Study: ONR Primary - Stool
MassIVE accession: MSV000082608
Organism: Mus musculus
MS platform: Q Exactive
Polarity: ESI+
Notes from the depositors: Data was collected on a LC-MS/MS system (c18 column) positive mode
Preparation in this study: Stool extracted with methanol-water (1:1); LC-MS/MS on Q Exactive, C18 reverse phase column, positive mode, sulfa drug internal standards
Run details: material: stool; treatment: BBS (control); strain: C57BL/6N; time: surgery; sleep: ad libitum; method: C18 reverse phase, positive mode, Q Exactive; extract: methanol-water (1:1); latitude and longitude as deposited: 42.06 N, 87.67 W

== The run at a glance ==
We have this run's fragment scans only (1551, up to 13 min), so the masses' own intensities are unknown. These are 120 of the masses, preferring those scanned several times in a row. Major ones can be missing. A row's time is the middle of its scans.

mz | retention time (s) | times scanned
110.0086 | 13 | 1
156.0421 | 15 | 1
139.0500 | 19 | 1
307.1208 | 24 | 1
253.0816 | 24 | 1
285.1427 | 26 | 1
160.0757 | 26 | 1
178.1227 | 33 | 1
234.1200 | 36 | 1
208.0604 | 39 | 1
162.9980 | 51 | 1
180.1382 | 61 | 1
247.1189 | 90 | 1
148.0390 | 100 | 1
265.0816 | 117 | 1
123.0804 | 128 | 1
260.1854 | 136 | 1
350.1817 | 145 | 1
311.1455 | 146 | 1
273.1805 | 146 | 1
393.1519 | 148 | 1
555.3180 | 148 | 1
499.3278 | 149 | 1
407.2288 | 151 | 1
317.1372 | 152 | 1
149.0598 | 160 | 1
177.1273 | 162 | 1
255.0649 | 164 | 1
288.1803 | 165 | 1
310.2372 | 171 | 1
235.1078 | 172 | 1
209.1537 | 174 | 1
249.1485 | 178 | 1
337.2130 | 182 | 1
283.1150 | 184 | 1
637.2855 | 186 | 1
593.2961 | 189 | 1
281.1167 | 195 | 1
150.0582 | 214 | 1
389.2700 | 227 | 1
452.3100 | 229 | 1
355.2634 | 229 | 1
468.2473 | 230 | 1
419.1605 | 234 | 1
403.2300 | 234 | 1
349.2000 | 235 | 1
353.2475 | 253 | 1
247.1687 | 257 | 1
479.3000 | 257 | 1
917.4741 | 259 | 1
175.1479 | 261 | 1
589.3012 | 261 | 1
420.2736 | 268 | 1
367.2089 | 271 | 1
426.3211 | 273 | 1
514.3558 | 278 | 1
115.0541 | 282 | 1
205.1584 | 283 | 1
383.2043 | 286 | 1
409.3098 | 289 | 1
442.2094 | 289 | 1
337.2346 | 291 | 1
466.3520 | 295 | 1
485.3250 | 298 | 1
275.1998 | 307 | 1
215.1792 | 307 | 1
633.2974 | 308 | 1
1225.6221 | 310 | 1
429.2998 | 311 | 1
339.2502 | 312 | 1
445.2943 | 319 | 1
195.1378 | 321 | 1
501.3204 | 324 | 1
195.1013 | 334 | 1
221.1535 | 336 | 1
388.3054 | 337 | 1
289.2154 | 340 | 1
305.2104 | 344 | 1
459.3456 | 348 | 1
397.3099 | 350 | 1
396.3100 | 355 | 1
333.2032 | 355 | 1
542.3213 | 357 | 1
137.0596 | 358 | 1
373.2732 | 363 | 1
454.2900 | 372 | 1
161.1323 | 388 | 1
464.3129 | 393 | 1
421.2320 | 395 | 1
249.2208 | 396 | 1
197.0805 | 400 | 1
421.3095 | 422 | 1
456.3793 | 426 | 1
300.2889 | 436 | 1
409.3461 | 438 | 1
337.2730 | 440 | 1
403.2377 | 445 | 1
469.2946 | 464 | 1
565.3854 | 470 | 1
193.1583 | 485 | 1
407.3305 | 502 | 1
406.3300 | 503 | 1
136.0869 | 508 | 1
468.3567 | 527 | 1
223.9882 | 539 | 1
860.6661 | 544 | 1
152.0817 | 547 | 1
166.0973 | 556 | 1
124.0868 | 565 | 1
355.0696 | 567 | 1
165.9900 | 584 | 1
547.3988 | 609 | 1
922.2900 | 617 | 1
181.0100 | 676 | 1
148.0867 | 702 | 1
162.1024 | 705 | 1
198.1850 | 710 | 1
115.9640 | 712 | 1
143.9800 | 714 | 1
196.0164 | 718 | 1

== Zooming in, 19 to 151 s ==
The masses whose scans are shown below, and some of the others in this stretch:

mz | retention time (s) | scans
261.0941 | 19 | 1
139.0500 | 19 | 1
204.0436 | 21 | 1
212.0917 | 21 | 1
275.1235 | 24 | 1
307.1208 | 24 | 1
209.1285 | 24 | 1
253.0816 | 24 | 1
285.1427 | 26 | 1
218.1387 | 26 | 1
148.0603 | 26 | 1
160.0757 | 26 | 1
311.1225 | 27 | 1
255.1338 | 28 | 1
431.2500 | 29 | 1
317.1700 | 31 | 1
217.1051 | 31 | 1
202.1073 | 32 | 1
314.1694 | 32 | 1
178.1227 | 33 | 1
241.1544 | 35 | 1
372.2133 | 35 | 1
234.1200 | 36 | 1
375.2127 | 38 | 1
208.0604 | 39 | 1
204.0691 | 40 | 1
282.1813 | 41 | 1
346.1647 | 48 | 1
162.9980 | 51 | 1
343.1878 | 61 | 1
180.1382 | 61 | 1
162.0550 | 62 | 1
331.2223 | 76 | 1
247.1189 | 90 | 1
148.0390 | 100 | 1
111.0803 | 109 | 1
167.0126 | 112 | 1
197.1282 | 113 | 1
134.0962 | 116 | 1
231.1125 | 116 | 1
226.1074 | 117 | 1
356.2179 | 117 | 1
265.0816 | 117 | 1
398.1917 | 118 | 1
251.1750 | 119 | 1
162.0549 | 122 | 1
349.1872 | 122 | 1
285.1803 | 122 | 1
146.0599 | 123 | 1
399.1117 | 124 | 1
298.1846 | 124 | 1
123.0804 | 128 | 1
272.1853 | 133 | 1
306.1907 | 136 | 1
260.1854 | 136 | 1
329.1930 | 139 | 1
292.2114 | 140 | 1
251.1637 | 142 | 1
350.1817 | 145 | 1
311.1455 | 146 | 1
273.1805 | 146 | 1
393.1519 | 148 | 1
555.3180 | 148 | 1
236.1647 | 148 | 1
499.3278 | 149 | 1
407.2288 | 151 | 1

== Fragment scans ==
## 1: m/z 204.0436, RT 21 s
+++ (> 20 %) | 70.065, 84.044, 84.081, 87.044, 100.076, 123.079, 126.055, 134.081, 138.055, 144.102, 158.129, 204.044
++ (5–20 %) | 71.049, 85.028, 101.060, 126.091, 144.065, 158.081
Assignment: Low-mass fragments fit 144.065 C6H10NO3+, 138.055 C7H8NO2+, 126.055 C6H8NO2+, 101.060 C5H9O2+, 100.076 C5H10NO+, 87.044 C4H7O2+, 85.028 C4H5O2+, 84.081 C5H10N+, 84.044 C4H6NO+, 71.049 C4H7O+, 70.065 C4H8N+. Often a marker: 84.081 (lysine or pipecolate immonium), 84.044 (glutamate or glutamine fragment), 70.065 (proline immonium); isomers are possible. Formula: undetermined. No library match.

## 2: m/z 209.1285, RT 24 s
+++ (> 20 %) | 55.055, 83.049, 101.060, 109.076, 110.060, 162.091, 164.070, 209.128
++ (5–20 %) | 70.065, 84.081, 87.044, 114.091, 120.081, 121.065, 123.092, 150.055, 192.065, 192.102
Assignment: Ion formula probably C11H17N2O2+.
Peaks: 55.055 C4H7+ | 70.065 C4H8N+ | 83.049 C5H7O+ | 84.081 C5H10N+ | 87.044 C4H7O2+ | 101.060 C5H9O2+ | 109.076 C6H9N2+ | 110.060 C6H8NO+ (loss of C5H9NO) | 114.091 C6H12NO+ (loss of C5H5NO) | 120.081 C8H10N+ (loss of C3H7NO2) | 121.065 C8H9O+ (loss of C3H8N2O) | 123.092 C7H11N2+ (loss of C4H6O2) | 150.055 C8H8NO2+ (loss of C3H9N) | 162.091 C10H12NO+ (loss of CH5NO) | 164.070 C9H10NO2+ (loss of C2H7N) | 192.102 C11H14NO2+ (loss of NH3) | 209.128 C11H17N2O2+ (precursor)

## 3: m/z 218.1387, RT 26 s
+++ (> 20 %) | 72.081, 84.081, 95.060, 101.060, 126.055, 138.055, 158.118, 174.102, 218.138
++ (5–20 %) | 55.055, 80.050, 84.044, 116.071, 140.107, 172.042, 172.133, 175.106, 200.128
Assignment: Ion formula C10H20NO4+; adduct and structure open. Class: Carboxylic acids and derivatives.
Peaks: 55.055 C4H7+ | 72.081 C4H10N+ | 80.050 C5H6N+ | 84.044 C4H6NO+ | 84.081 C5H10N+ | 101.060 C5H9O2+ | 116.071 C5H10NO2+ | 138.055 C7H8NO2+ | 140.107 C8H14NO+ (loss of C2H6O3) | 158.118 C8H16NO2+ (loss of C2H4O2) | 172.133 C9H18NO2+ (loss of CH2O2) | 200.128 C10H18NO3+ (loss of H2O) | 218.138 C10H20NO4+ (precursor)

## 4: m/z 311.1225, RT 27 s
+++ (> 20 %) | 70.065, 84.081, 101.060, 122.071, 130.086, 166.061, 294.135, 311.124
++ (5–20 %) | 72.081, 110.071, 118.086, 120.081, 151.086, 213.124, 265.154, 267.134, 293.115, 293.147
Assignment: [M+H]+ of C14H18N2O6, probably Glutamyltyrosine, NC(CCC(=O)NC(Cc1ccc(O)cc1)C(=O)O)C(=O)O. Class: Carboxylic acids and derivatives. A better scan would help confirm this.
Structure candidates for C14H18N2O6 [M+H]+, most likely first: Glutamyltyrosine, NC(CCC(=O)NC(Cc1ccc(O)cc1)C(=O)O)C(=O)O, p=0.78 | something else, p=0.22
Peaks: 70.065 C4H8N+ | 72.081 C4H10N+ | 84.081 C5H10N+ | 101.060 C5H9O2+ | 118.086 C5H12NO2+ | 120.081 C8H10N+ phenylalanine immonium | 130.086 C6H12NO2+ | 151.086 C8H11N2O+ | 213.124 C10H17N2O3+ (loss of C4H2O3) | 267.134 C13H19N2O4+ (loss of CO2) | 311.124 C14H19N2O6+ (precursor)

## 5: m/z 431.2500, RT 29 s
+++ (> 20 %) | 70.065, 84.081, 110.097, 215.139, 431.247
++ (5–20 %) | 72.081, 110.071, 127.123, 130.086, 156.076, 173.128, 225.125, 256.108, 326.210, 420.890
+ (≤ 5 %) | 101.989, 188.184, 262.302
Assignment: Ion formula probably C19H35N4O7+. This spectrum alone may not be enough to confirm it.
Peaks: 70.065 C4H8N+ | 72.081 C4H10N+ | 84.081 C5H10N+ | 110.071 C5H8N3+ | 110.097 C7H12N+ | 127.123 C7H15N2+ | 130.086 C6H12NO2+ | 156.076 C6H10N3O2+ | 173.128 C8H17N2O2+ | 215.139 C10H19N2O3+ | 431.247 C19H35N4O7+ (precursor)

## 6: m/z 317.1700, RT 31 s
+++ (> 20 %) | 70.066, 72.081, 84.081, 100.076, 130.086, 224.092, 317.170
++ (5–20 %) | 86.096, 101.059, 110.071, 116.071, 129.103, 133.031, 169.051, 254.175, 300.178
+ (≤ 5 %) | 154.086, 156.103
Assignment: Ion formula probably C14H25N2O6+.
Peaks: 70.066 C4H8N+ | 72.081 C4H10N+ | 84.081 C5H10N+ | 86.096 C5H12N+ | 100.076 C5H10NO+ | 101.059 C5H9O2+ | 116.071 C5H10NO2+ | 129.103 C6H13N2O+ | 130.086 C6H12NO2+ | 154.086 C8H12NO2+ | 224.092 C11H14NO4+ | 317.170 C14H25N2O6+ (precursor)

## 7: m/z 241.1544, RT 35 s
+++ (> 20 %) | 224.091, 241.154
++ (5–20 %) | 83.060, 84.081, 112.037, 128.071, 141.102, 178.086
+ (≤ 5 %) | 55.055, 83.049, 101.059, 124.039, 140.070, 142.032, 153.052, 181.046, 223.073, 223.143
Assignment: Ion formula probably C12H21N2O3+.
Peaks: 55.055 C4H7+ | 83.049 C5H7O+ | 83.060 C4H7N2+ | 84.081 C5H10N+ | 101.059 C5H9O2+ | 124.039 C6H6NO2+ | 128.071 C6H10NO2+ | 140.070 C7H10NO2+ | 141.102 C7H13N2O+ | 178.086 C10H12NO2+ | 223.143 C12H19N2O2+ (loss of H2O) | 241.154 C12H21N2O3+ (precursor)

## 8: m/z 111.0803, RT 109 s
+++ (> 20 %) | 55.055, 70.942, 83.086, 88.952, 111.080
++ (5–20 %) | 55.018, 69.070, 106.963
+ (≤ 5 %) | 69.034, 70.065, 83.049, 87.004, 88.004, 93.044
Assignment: Ion formula C7H11O+; adduct and structure open.

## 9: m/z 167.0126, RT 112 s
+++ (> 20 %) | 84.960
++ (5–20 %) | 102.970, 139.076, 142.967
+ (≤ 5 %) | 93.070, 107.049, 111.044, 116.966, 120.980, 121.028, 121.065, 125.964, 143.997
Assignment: Probably not a sample metabolite as such: calcium adduct ion, CaC5H7N2O2+.

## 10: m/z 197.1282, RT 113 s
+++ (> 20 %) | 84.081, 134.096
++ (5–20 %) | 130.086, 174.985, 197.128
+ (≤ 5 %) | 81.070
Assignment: [M+H]+ of C10H16N2O2, probably alpha-Amino-1H-pyrrole-1-hexanoic acid, NC(CCCCn1cccc1)C(=O)O. Class: Carboxylic acids and derivatives.
Structure candidates for C10H16N2O2 [M+H]+, most likely first: alpha-Amino-1H-pyrrole-1-hexanoic acid, NC(CCCCn1cccc1)C(=O)O, p=0.72 | something else, p=0.28
Peaks: 84.081 C5H10N+ | 130.086 C6H12NO2+ (*CCCCC(N)C(=O)O) | 134.096 C9H12N+ (loss of CH5NO2) | 197.128 C10H17N2O2+ (precursor)

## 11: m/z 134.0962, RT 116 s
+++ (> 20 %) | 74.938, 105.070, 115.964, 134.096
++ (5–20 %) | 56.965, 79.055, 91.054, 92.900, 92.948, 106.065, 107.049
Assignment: Ion formula C9H12N+; adduct and structure open. May be an in-source fragment.

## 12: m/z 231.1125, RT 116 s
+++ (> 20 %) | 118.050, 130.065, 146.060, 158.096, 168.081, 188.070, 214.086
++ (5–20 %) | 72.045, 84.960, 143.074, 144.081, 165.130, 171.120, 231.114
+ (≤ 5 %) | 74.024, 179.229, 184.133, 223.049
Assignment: [M+H]+ of C13H14N2O2, probably Tetrahydroharman-3-carboxylic acid, CC1NC(C(=O)O)Cc2c1[nH]c1ccccc21. Class: Harmala alkaloids.
Structure candidates for C13H14N2O2 [M+H]+, most likely first: Tetrahydroharman-3-carboxylic acid, CC1NC(C(=O)O)Cc2c1[nH]c1ccccc21, p=0.86 | something else, p=0.14
Peaks: 72.045 C3H6NO+ | 130.065 C9H8N+ indolylmethyl (quinolinium) | 144.081 C10H10N+ (loss of C3H5NO2) | 146.060 C9H8NO+ (loss of C4H7NO) | 158.096 C11H12N+ (loss of C2H3NO2) | 168.081 C12H10N+ (loss of CH5NO2) | 188.070 C11H10NO2+ (loss of C2H5N) | 214.086 C13H12NO2+ (loss of NH3) | 231.114 C13H15N2O2+ (precursor)

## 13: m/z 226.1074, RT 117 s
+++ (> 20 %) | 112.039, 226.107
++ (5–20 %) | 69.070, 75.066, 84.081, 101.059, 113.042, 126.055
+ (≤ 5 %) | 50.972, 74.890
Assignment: Ion formula probably C11H16NO4+.
Peaks: 69.070 C5H9+ | 84.081 C5H10N+ | 101.059 C5H9O2+ | 112.039 C5H6NO2+ | 126.055 C6H8NO2+ | 226.107 C11H16NO4+ (precursor)

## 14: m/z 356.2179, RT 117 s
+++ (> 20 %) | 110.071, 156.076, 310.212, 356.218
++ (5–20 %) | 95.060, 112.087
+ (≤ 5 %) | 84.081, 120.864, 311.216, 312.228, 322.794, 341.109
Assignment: Ion formula probably C17H30N3O5+. Class: Carboxylic acids and derivatives. A better scan would help confirm this.
Peaks: 95.060 C5H7N2+ | 110.071 C5H8N3+ | 112.087 C5H10N3+ | 156.076 C6H10N3O2+ | 310.212 C16H28N3O3+ (loss of CH2O2) | 356.218 C17H30N3O5+ (precursor)

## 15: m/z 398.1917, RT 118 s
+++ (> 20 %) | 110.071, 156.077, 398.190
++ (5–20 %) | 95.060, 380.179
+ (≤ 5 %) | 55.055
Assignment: Likely formula C18H27N3O7 ([M+H]+, ion C18H28N3O7+). A better scan would help confirm this.
Peaks: 55.055 C4H7+ | 95.060 C5H7N2+ | 110.071 C5H8N3+ | 156.077 C6H10N3O2+ | 398.190 C18H28N3O7+ (precursor)

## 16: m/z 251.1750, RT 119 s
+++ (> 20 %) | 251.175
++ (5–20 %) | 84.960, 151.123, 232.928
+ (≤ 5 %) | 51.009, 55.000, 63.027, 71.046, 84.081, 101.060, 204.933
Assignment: Ion formula probably C14H23N2O2+. A better scan would help confirm this.

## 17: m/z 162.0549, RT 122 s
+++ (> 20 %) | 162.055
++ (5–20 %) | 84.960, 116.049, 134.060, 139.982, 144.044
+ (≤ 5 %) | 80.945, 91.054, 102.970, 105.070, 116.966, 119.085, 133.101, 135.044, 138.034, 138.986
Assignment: Likely formula C9H7NO2 ([M+H]+, ion C9H8NO2+).
Structure candidates for C9H7NO2 [M+H]+, most likely first: 2,4-Quinolinediol, Oc1cc(O)c2ccccc2n1, p=0.13 | 2,3-dihydroisoquinoline-1,4-dione, O=C1CNC(=O)c2ccccc21, p=0.04 | quinoline-2,6-diol, Oc1ccc2nc(O)ccc2c1, p=0.03 | 1,2-dihydroisoquinoline-3,4-dione, O=C1NCc2ccccc2C1=O, p=0.03 | something else, p=0.77
Peaks: 91.054 C7H7+ (loss of C2HNO2) | 116.049 C8H6N+ (loss of CH2O2) | 134.060 C8H8NO+ (loss of CO) | 135.044 C8H7O2+ (loss of HCN) | 144.044 C9H6NO+ (loss of H2O) | 162.055 C9H8NO2+ (precursor)

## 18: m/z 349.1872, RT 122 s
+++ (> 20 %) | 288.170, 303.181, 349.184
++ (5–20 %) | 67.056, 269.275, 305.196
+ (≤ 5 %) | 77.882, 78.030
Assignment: Candidate ion formulas, none certain: C17H25N4O4+ 0.28. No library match.

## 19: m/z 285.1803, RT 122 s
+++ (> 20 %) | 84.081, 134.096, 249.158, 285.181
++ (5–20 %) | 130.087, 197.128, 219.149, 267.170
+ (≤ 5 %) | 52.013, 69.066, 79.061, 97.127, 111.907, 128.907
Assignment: Ion formula probably C14H25N2O4+. A better scan would help confirm this.
Structure candidates for C14H24N2O4 [M+H]+, most likely first: OCCN(CCO)c1ccccc1N(CCO)CCO, p=0.19 | CC(C)(C)CCc1nc2n(c1CO)CC(O)C(O)C2O, p=0.04 | CC(C)(C)CCc1cn2c(n1)C(O)C(O)C(O)C2CO, p=0.03 | something else, p=0.74
Peaks: 84.081 C5H10N+ | 130.087 C6H12NO2+ | 134.096 C9H12N+ | 197.128 C10H17N2O2+ (loss of C4H8O2) | 219.149 C13H19N2O+ | 267.170 C14H23N2O3+ (loss of H2O) | 285.181 C14H25N2O4+ (precursor)

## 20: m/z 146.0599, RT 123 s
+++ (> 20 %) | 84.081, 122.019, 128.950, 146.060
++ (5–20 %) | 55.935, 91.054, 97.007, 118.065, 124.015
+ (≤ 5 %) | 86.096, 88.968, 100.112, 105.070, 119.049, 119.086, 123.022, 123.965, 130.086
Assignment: Ion formula C9H8NO+; adduct and structure open. A better scan would help confirm this. Some main peaks are unassigned, so the spectrum may be mixed.

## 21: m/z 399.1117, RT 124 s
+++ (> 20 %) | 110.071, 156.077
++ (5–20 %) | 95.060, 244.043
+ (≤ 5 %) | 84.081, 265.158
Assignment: Candidate ion formulas, none certain: C19H19N4O4S+ 0.78. If right, neutral C19H18N4O4S, [M+H]+. Under C19H19N4O4S+: assigned ions: 244.043 C13H10NO2S+, 156.077 C6H10N3O2+, 110.071 C5H8N3+, 95.060 C5H7N2+. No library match.

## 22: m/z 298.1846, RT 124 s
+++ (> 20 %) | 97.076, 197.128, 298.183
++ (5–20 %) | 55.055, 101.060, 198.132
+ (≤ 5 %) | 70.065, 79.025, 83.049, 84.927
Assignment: Low-mass fragments fit 101.060 C5H9O2+, 97.076 C5H9N2+, 83.049 C5H7O+, 70.065 C4H8N+, 55.055 C4H7+. Formula: undetermined. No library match.

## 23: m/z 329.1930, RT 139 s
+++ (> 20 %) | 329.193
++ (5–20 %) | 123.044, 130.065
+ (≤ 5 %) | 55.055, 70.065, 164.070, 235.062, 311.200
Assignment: Low-mass fragments fit 130.065 C9H8N+, 123.044 C7H7O2+, 70.065 C4H8N+, 55.055 C4H7+. Often a marker: 130.065 (indole methylene), 70.065 (proline immonium); isomers are possible. Formula: undetermined. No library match.

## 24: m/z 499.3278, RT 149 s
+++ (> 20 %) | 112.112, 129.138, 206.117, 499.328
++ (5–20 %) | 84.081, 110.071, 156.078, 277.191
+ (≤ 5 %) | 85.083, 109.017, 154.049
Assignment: Likely formula C28H42N4O4 ([M+H]+, ion C28H43N4O4+). Class: Phenols. A better scan would help confirm this.
Structure candidates for C28H42N4O4 [M+H]+, most likely first: O=C(CCc1ccccc1O)NCCCNCCCCNCCCNC(=O)CCc1ccccc1O, p=0.14 | NCCCNCCCCN(CCCNC(=O)CCc1ccc(O)cc1)C(=O)CCc1ccc(O)cc1 (in silico), p=0.06 | O=C(CCc1ccc(O)cc1)NCCCNCCCCNCCCNC(=O)CCc1ccc(O)cc1, p=0.03 | something else, p=0.77
Peaks: 84.081 C5H10N+ | 110.071 C5H8N3+ | 112.112 C7H14N+ | 129.138 C7H17N2+ | 154.049 C7H8NO3+ | 206.117 C12H16NO2+ | 277.191 C16H25N2O2+ | 499.328 C28H43N4O4+ (precursor)

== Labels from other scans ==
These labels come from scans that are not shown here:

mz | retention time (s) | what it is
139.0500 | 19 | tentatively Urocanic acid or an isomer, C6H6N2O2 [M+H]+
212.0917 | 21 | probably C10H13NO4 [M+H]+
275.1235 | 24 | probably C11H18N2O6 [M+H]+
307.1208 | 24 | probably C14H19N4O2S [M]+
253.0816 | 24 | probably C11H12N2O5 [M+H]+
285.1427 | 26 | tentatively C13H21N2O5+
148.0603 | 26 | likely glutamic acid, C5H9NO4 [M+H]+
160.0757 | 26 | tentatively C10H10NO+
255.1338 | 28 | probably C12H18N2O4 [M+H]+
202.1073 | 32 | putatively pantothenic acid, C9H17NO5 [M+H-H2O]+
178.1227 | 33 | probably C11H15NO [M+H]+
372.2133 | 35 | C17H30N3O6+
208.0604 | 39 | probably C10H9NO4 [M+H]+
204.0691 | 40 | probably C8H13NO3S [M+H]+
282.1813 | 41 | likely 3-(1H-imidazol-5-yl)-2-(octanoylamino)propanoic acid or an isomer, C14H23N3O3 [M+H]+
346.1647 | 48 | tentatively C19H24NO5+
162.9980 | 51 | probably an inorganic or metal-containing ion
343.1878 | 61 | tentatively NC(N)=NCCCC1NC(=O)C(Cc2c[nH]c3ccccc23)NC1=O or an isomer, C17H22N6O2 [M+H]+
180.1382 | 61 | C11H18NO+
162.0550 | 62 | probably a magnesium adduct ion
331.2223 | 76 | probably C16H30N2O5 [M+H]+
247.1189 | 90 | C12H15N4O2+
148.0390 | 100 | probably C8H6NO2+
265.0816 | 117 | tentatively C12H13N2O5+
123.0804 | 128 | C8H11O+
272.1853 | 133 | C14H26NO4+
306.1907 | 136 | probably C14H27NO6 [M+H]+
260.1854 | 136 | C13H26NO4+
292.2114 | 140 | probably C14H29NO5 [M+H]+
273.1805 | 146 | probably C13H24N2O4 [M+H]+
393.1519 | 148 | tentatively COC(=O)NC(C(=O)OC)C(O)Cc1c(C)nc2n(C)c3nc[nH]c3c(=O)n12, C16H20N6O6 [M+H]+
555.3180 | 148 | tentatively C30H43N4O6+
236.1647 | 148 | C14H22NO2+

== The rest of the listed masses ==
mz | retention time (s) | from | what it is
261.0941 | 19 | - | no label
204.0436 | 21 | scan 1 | no label
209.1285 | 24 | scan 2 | tentatively C11H17N2O2+
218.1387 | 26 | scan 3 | C10H20NO4+
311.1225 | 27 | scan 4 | likely Glutamyltyrosine, C14H18N2O6 [M+H]+
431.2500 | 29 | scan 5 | tentatively C19H35N4O7+
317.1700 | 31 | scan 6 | tentatively C14H25N2O6+
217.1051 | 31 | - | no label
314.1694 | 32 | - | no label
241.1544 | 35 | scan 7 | tentatively C12H21N2O3+
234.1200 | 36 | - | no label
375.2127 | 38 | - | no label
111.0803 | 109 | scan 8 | probably C7H11O+
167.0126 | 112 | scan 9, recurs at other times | probably a calcium adduct ion (perhaps background, or a peak's tail)
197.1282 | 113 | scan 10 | likely alpha-Amino-1H-pyrrole-1-hexanoic acid, C10H16N2O2 [M+H]+
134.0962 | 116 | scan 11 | probably C9H12N+
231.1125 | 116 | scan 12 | likely Tetrahydroharman-3-carboxylic acid, C13H14N2O2 [M+H]+
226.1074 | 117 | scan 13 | tentatively C11H16NO4+
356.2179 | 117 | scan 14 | tentatively C17H30N3O5+
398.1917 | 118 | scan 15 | probably C18H27N3O7 [M+H]+
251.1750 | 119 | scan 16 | tentatively C14H23N2O2+
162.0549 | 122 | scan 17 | probably C9H7NO2 [M+H]+
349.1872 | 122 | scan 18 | no label
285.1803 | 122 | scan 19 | tentatively C14H25N2O4+
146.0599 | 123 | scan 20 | probably C9H8NO+ (the spectrum may be mixed)
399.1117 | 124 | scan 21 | no label
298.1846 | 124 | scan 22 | no label
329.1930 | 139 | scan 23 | no label
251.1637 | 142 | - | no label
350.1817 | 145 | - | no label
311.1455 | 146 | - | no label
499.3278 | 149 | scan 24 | probably C28H42N4O4 [M+H]+
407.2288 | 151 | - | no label